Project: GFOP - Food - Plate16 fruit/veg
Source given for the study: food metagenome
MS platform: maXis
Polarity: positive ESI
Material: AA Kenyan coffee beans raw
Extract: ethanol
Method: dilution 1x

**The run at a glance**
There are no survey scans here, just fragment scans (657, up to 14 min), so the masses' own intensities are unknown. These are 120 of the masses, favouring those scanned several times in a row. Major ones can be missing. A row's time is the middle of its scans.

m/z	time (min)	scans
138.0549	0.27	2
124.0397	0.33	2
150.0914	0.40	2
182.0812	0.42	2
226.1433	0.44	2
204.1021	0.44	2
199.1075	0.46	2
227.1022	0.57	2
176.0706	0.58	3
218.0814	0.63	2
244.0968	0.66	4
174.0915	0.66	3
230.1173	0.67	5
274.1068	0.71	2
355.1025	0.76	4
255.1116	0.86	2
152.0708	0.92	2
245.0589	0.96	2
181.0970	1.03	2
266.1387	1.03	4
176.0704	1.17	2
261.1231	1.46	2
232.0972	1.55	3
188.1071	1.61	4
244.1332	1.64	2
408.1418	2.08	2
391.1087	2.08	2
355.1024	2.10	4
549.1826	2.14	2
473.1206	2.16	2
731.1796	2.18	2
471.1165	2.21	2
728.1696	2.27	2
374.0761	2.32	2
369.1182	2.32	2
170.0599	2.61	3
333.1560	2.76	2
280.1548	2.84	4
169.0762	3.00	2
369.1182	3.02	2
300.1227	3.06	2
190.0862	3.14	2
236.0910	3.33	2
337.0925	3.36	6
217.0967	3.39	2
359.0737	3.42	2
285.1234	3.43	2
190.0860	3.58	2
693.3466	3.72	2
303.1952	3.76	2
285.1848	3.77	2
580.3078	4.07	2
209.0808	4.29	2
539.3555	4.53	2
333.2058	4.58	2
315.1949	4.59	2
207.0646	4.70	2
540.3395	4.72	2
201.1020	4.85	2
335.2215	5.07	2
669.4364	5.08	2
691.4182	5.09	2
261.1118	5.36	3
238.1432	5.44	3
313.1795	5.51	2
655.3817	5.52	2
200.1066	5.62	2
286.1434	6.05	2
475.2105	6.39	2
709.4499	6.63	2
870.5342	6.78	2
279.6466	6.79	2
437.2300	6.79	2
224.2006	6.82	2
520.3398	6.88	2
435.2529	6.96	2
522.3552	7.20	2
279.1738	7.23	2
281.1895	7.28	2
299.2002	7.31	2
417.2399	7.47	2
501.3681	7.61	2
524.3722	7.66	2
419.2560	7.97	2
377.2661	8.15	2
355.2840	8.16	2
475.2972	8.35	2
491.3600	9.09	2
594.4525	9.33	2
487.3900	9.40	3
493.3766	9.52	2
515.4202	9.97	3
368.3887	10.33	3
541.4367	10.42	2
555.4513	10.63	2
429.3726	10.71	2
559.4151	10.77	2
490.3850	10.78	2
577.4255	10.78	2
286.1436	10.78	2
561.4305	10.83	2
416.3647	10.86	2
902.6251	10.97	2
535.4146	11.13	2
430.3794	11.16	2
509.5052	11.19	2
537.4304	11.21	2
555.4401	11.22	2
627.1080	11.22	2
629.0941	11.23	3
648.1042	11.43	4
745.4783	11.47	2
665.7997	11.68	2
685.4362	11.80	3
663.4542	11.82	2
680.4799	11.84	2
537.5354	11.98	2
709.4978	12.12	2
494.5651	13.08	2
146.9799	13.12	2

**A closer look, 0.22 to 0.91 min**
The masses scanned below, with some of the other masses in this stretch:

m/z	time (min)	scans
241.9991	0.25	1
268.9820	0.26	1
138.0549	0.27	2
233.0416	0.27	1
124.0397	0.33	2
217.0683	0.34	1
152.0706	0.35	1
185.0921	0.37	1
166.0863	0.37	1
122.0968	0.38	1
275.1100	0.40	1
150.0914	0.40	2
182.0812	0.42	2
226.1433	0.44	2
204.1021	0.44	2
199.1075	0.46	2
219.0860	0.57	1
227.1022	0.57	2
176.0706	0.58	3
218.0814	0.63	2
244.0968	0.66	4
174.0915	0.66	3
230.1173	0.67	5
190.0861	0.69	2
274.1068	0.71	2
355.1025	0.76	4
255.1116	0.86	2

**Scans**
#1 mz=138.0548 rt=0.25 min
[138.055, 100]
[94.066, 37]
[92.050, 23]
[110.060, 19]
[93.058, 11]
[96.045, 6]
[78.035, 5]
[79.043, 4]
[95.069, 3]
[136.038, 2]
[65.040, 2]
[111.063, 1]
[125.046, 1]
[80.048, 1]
Best ion formula, uncertain: C7H8NO2+. The call may need more than this one scan. (p = 0.84).
Annotated peaks:
138.055 C7H8NO2+ (precursor)
110.060 C6H8NO+ (loss of CO)
96.045 C5H6NO+ (loss of C2H2O)
94.066 C6H8N+ (loss of CO2)
93.058 C6H7N+•
92.050 C6H6N+ (loss of CH2O2)
79.043 C5H5N+•

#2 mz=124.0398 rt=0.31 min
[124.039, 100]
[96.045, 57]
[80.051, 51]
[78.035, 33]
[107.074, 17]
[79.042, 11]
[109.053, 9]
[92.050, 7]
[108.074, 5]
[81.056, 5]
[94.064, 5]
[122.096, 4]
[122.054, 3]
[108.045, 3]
Losses from the precursor: CO to 96.045, CO2 to 80.051, CH2O2 to 78.035. Small ions: 96.045 C5H6NO+. No formula scored well. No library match.

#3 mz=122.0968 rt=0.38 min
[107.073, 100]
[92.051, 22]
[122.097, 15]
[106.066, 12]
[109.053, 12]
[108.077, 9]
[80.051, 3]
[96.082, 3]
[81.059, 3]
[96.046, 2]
Small ions: 106.066 C7H8N+. Ranked ion formulas (unconfirmed): C8H12N+ 0.37. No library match.

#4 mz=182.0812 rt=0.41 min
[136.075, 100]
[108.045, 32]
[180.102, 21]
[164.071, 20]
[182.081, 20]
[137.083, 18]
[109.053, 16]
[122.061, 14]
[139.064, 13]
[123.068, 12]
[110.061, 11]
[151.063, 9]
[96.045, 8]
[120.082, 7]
Likely Tyrosine, NC(Cc1ccc(O)cc1)C(=O)O (C9H11NO3, [M+H]+). (p = 0.85). Class: Carboxylic acids and derivatives. This scan alone may not settle the call.
Annotated peaks:
182.081 C9H12NO3+ (precursor)
164.071 C9H10NO2+ (loss of H2O)
139.064 C7H9NO2+•
136.075 C8H10NO+ tyrosine immonium
123.068 C7H9NO+•
122.061 C7H8NO+ (loss of C2H4O2)
120.082 C8H10N+ phenylalanine immonium
110.061 C6H8NO+ (loss of C3H4O2)
109.053 C6H7NO+•
108.045 C6H6NO+ (loss of C3H6O2)
96.045 C5H6NO+ (loss of C4H6O2)
Chance of each structure for C9H11NO3 [M+H]+:
Tyrosine, NC(Cc1ccc(O)cc1)C(=O)O: 0.85
none of these: 0.15

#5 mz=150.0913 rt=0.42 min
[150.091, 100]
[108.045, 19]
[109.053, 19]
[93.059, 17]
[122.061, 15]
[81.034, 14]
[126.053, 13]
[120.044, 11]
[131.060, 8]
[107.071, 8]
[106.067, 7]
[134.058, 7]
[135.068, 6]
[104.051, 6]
Best ion formula, uncertain: C9H12NO+. The call may need more than this one scan.

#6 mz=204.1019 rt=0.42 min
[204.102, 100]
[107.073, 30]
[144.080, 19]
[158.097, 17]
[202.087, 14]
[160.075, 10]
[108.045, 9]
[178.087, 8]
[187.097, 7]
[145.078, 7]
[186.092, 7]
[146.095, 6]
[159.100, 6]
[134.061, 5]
Best ion formula, uncertain: C12H14NO2+. The call may need more than this one scan. (p = 0.77).
Annotated peaks:
204.102 C12H14NO2+ (precursor)
186.092 C12H12NO+ (loss of H2O)
178.087 C10H12NO2+ (loss of C2H2)
160.075 C10H10NO+ (loss of C2H4O)
158.097 C11H12N+ (loss of CH2O2)
108.045 C6H6NO+ (loss of C6H8O)
107.073 C7H9N+•

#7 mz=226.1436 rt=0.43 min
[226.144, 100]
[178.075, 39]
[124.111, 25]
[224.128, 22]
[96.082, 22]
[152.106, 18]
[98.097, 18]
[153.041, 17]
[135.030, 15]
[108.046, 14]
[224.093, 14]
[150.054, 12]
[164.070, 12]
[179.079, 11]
Best ion formula, uncertain: C12H20NO3+. The call may need more than this one scan.

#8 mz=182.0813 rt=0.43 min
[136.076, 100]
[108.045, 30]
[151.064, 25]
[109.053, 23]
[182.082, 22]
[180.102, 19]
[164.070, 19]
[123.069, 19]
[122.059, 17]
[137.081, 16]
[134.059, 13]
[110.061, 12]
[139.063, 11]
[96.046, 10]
Likely Tyrosine, NC(Cc1ccc(O)cc1)C(=O)O (C9H11NO3, [M+H]+). (p = 0.83). Class: Carboxylic acids and derivatives. This scan alone may not settle the call.
Annotated peaks:
182.082 C9H12NO3+ (precursor)
164.070 C9H10NO2+ (loss of H2O)
151.064 C8H9NO2+•
139.063 C7H9NO2+•
136.076 C8H10NO+ tyrosine immonium
134.059 C8H8NO+ (loss of CH4O2)
123.069 C7H9NO+•
122.059 C7H8NO+ (loss of C2H4O2)
108.045 C6H6NO+ (loss of C3H6O2)
Chance of each structure for C9H11NO3 [M+H]+:
Tyrosine, NC(Cc1ccc(O)cc1)C(=O)O: 0.83
none of these: 0.17

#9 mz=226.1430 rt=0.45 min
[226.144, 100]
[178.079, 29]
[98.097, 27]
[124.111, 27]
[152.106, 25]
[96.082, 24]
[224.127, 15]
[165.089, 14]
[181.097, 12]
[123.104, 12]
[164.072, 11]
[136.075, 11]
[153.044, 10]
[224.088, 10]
Best ion formula, uncertain: C12H20NO3+. The call may need more than this one scan. (p = 0.80).
Annotated peaks:
226.144 C12H20NO3+ (precursor)
152.106 C9H14NO+ (loss of C3H6O2)
136.075 C8H10NO+ (loss of C4H10O2)
124.111 C8H14N+ (loss of C4H6O3)
98.097 C6H12N+ (loss of C6H8O3)
96.082 C6H10N+ (loss of C6H10O3)

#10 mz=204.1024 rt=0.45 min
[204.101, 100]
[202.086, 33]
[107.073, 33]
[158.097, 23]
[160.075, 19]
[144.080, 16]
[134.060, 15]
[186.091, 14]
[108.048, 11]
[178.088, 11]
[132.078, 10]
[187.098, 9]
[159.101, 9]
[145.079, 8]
Losses from the precursor: CH2O2 to 158.097. Ranked ion formulas (unconfirmed): C12H14NO2+ 0.80. Assuming C12H14NO2+: assigned ions: 186.091 C12H12NO+, 160.075 C10H10NO+, 158.097 C11H12N+, 134.060 C8H8NO+. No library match.

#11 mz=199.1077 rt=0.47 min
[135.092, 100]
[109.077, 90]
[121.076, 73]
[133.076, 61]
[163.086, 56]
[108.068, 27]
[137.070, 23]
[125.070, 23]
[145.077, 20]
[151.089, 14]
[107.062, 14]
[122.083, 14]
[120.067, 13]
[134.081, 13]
C9H15N2O3+; most likely C9H14N2O3 as [M+H]+. No structure assigned. (p = 1.00). Class: Diazines.
Annotated peaks:
163.086 C9H11N2O+ (loss of 2 H2O)
137.070 C7H9N2O+ (loss of C2H6O2)
135.092 C8H11N2+ (loss of CH2O2 + H2O)
133.076 C8H9N2+
125.070 C6H9N2O+ (loss of C3H6O2)
122.083 C7H10N2+•
121.076 C7H9N2+ (loss of C2H6O3)
109.077 C6H9N2+ (loss of C3H6O3)
108.068 C6H8N2+•
Chance of each structure for C9H14N2O3 [M+H]+:
2-Methyl-3-(2',3',4'-trihydroxybutyl)pyrazine, Cc1nccnc1CC(O)C(O)CO: 0.36
4-(6-methylpyrazin-2-yl)butane-1,2,3-triol, Cc1cncc(CC(O)C(O)CO)n1: 0.17
none of these: 0.47

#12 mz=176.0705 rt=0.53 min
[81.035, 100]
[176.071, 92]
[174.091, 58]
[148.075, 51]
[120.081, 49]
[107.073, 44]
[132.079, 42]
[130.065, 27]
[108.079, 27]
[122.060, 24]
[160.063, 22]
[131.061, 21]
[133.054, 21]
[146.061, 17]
Best ion formula, uncertain: C10H10NO2+.

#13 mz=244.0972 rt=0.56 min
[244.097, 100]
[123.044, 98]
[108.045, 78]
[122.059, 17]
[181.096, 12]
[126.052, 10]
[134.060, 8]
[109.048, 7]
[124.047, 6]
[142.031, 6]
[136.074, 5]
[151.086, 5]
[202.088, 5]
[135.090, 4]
Ranked ion formulas (unconfirmed): C14H14NO3+ 0.61. Top candidate: [M+H]+ of C14H13NO3. Assuming C14H14NO3+: assigned product ions: 134.060 C8H8NO+, 123.044 C7H7O2+, 122.059 C7H8NO+, 108.045 C6H6NO+. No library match.

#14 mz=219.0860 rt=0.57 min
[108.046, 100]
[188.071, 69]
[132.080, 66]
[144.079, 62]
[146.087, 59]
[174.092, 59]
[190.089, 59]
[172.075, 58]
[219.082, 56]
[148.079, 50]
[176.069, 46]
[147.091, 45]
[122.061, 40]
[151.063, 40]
No formula scored well. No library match.

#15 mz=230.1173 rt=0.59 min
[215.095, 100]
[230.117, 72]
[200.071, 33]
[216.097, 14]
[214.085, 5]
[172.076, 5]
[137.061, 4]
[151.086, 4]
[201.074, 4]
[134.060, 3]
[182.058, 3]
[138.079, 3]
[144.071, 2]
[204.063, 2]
Best ion formula, uncertain: C14H16NO2+. The call may need more than this one scan. (p = 0.84).
Annotated peaks:
230.117 C14H16NO2+ (precursor)
215.095 C13H13NO2+•
200.071 C12H10NO2+ (loss of C2H6)
172.076 C11H10NO+ (loss of C3H6O)
137.061 C8H9O2+ (loss of C6H7N)

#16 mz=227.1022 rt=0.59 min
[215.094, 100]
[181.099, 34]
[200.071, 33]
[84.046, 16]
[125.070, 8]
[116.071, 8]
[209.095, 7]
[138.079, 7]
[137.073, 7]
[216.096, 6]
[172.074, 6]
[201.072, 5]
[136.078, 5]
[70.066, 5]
Best ion formula, uncertain: C10H15N2O4+. The call may need more than this one scan. Much of the strong signal is not assigned to this ion.

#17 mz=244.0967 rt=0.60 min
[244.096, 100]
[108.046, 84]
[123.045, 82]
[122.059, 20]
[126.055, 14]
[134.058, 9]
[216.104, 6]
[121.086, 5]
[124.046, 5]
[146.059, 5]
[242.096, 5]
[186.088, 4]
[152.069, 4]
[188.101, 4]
Best ion formula, uncertain: C14H14NO3+. The call may need more than this one scan.

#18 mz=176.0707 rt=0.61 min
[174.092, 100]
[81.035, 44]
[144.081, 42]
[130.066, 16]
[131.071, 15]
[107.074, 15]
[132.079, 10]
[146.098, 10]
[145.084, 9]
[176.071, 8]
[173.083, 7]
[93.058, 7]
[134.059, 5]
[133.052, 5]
Composition C10H10NO2+; not identified further. This scan alone may not settle the call.

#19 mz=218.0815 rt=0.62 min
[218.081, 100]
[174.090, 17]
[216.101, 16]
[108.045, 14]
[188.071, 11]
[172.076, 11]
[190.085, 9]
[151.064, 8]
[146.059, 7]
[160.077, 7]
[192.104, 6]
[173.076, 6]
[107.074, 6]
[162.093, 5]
Best ion formula, uncertain: C12H12NO3+. This scan alone may not settle the call.

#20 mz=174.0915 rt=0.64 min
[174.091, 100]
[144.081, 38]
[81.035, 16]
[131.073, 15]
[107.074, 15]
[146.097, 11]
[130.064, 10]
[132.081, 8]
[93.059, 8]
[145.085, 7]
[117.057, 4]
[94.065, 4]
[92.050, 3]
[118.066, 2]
Composition C11H12NO+; not identified further. (p = 0.99).
Annotated peaks:
174.091 C11H12NO+ (precursor)
146.097 C10H12N+ (loss of CO)
144.081 C10H10N+ (loss of CH2O)
132.081 C9H10N+ (loss of C2H2O)
131.073 C9H9N+•
130.064 C9H8N+ (loss of C2H4O)
118.066 C8H8N+ (loss of C3H4O)
107.074 C7H9N+•
94.065 C6H8N+ (loss of C5H4O)
92.050 C6H6N+ (loss of C5H6O)
Chance of each structure:
C[n+]1cccc(Cc2ccco2)c1 as [M]+ (in silico): 0.06
5-(furan-2-ylmethyl)-2-methylpyridine, Cc1ccc(Cc2ccco2)cn1 as [M+H]+: 0.04
none of these: 0.90

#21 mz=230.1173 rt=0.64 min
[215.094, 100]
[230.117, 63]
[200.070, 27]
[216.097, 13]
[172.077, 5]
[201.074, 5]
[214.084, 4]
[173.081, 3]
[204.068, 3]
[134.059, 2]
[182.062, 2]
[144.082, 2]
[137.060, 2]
C14H16NO2+; most likely C14H15NO2 as [M+H]+. No structure assigned. (p = 0.97).
Annotated peaks:
230.117 C14H16NO2+ (precursor)
215.094 C13H13NO2+•
200.070 C12H10NO2+ (loss of C2H6)
172.077 C11H10NO+ (loss of C3H6O)

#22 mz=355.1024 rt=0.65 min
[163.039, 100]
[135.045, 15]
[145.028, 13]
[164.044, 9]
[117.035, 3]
[M+H]+ of Chlorogenic Acid (C16H18O9); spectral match. O=C(C=Cc1ccc(O)c(O)c1)OC1CC(O)(C(=O)O)CC(O)C1O Alternative with the same formula: Cryptochlorogenic acid (O=C(C=Cc1ccc(O)c(O)c1)OC1C(O)CC(O)(C(=O)O)CC1O). (Organooxygen compounds).
Annotated peaks:
163.039 C9H7O3+ (loss of C7H12O6)
145.028 C9H5O2+
135.045 C8H7O2+

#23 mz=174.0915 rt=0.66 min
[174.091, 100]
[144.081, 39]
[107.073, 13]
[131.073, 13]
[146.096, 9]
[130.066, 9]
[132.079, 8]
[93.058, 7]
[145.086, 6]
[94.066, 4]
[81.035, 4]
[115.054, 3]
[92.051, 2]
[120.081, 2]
Composition C11H12NO+; not identified further. (p = 0.99).
Annotated peaks:
174.091 C11H12NO+ (precursor)
146.096 C10H12N+ (loss of CO)
144.081 C10H10N+ (loss of CH2O)
131.073 C9H9N+•
130.066 C9H8N+ (loss of C2H4O)
120.081 C8H10N+ (loss of C3H2O)
115.054 C9H7+ (loss of C2H5NO)
107.073 C7H9N+•
94.066 C6H8N+ (loss of C5H4O)
93.058 C6H7N+•
Chance of each structure:
C[n+]1cccc(Cc2ccco2)c1 as [M]+ (in silico): 0.06
5-(furan-2-ylmethyl)-2-methylpyridine, Cc1ccc(Cc2ccco2)cn1 as [M+H]+: 0.04
none of these: 0.90

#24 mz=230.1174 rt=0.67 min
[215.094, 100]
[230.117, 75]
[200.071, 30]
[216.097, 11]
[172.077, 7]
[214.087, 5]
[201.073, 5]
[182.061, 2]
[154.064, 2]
C14H16NO2+; most likely C14H15NO2 as [M+H]+. No structure assigned. (p = 0.98).
Annotated peaks:
230.117 C14H16NO2+ (precursor)
215.094 C13H13NO2+•
214.087 C13H12NO2+ (loss of CH4)
200.071 C12H10NO2+ (loss of C2H6)

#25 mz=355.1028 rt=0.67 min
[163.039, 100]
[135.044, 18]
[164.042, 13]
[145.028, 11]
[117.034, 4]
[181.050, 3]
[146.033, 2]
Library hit: Chlorogenic Acid; C16H18O9; [M+H]+; O=C(C=Cc1ccc(O)c(O)c1)OC1CC(O)(C(=O)O)CC(O)C1O. Could also be Cryptochlorogenic acid (O=C(C=Cc1ccc(O)c(O)c1)OC1C(O)CC(O)(C(=O)O)CC1O). (Organic oxygen compounds > Organooxygen compounds).
Annotated peaks:
163.039 C9H7O3+ (loss of C7H12O6)
145.028 C9H5O2+
135.044 C8H7O2+
117.034 C8H5O+

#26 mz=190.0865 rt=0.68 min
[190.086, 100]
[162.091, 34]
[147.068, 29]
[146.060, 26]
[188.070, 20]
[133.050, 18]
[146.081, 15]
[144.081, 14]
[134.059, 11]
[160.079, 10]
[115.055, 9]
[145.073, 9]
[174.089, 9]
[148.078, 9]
C11H12NO2+; most likely C11H11NO2 as [M+H]+. No structure assigned.

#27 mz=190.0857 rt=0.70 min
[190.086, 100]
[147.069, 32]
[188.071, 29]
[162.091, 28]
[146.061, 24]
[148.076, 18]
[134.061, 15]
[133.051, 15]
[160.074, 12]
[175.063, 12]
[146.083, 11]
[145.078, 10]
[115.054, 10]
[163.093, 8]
Best ion formula, uncertain: C11H12NO2+.

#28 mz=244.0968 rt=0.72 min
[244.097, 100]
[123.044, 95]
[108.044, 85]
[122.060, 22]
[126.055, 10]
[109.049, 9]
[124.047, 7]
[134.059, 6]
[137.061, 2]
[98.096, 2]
C14H14NO3+; most likely C14H13NO3 as [M+H]+. No structure assigned. (p = 0.82).
Annotated peaks:
244.097 C14H14NO3+ (precursor)
126.055 C6H8NO2+ (loss of C8H6O)
123.044 C7H7O2+ (loss of C7H7NO)
122.060 C7H8NO+ (loss of C7H6O2)
108.044 C6H6NO+ (loss of C8H8O2)

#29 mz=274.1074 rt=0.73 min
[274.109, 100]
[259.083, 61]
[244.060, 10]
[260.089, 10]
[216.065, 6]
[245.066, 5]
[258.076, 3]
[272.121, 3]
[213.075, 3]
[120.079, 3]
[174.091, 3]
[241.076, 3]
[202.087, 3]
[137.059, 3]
C15H16NO4+; most likely C15H15NO4 as [M+H]+. No structure assigned.

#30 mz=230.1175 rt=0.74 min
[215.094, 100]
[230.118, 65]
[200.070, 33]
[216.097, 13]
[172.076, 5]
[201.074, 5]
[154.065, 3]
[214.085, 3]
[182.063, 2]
C14H16NO2+; most likely C14H15NO2 as [M+H]+. No structure assigned. (p = 0.98).
Annotated peaks:
230.118 C14H16NO2+ (precursor)
215.094 C13H13NO2+•
200.070 C12H10NO2+ (loss of C2H6)
172.076 C11H10NO+ (loss of C3H6O)

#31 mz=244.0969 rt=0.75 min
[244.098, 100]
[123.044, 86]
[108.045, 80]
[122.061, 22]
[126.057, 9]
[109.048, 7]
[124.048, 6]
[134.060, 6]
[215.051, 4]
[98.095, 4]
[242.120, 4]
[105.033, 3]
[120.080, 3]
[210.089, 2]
Best ion formula, uncertain: C14H14NO3+. The call may need more than this one scan. (p = 0.69).
Annotated peaks:
244.098 C14H14NO3+ (precursor)
134.060 C8H8NO+ (loss of C6H6O2)
123.044 C7H7O2+ (loss of C7H7NO)
108.045 C6H6NO+ (loss of C8H8O2)

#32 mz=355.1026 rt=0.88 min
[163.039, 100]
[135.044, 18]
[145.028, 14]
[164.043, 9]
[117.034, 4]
[M+H]+, C16H18O9, O=C(C=Cc1ccc(O)c(O)c1)OC1CC(O)(C(=O)O)CC(O)C1O, Chlorogenic Acid [level 2] The spectrum does not separate it from Cryptochlorogenic acid (O=C(C=Cc1ccc(O)c(O)c1)OC1C(O)CC(O)(C(=O)O)CC1O). (Organooxygen compounds).
Annotated peaks:
163.039 C9H7O3+ (loss of C7H12O6)
145.028 C9H5O2+
135.044 C8H7O2+
117.034 C8H5O+

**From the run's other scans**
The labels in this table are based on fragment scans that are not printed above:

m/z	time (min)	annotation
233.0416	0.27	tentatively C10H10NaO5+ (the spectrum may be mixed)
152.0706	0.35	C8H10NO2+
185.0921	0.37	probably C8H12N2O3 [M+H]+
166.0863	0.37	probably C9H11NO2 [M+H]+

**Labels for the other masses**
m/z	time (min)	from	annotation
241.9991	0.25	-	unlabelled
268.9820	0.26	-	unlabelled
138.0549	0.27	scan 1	tentatively C7H8NO2+
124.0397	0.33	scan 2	unlabelled
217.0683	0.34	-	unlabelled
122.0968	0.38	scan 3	unlabelled
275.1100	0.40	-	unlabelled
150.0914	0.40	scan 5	tentatively C9H12NO+
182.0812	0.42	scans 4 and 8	likely Tyrosine, C9H11NO3 [M+H]+
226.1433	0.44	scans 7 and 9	tentatively C12H20NO3+
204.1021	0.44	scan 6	tentatively C12H14NO2+
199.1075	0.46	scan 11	probably C9H14N2O3 [M+H]+
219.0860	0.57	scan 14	unlabelled
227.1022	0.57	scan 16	tentatively C10H15N2O4+ (the spectrum may be mixed)
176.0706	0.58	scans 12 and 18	tentatively C10H10NO2+
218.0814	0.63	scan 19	tentatively C12H12NO3+
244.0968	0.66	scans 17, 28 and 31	probably C14H13NO3 [M+H]+
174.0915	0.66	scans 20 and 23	C11H12NO+
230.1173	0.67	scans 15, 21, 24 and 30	probably C14H15NO2 [M+H]+
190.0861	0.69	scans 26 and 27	probably C11H11NO2 [M+H]+
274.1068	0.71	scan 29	probably C15H15NO4 [M+H]+
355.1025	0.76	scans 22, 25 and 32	putatively Chlorogenic Acid or an isomer, C16H18O9 [M+H]+
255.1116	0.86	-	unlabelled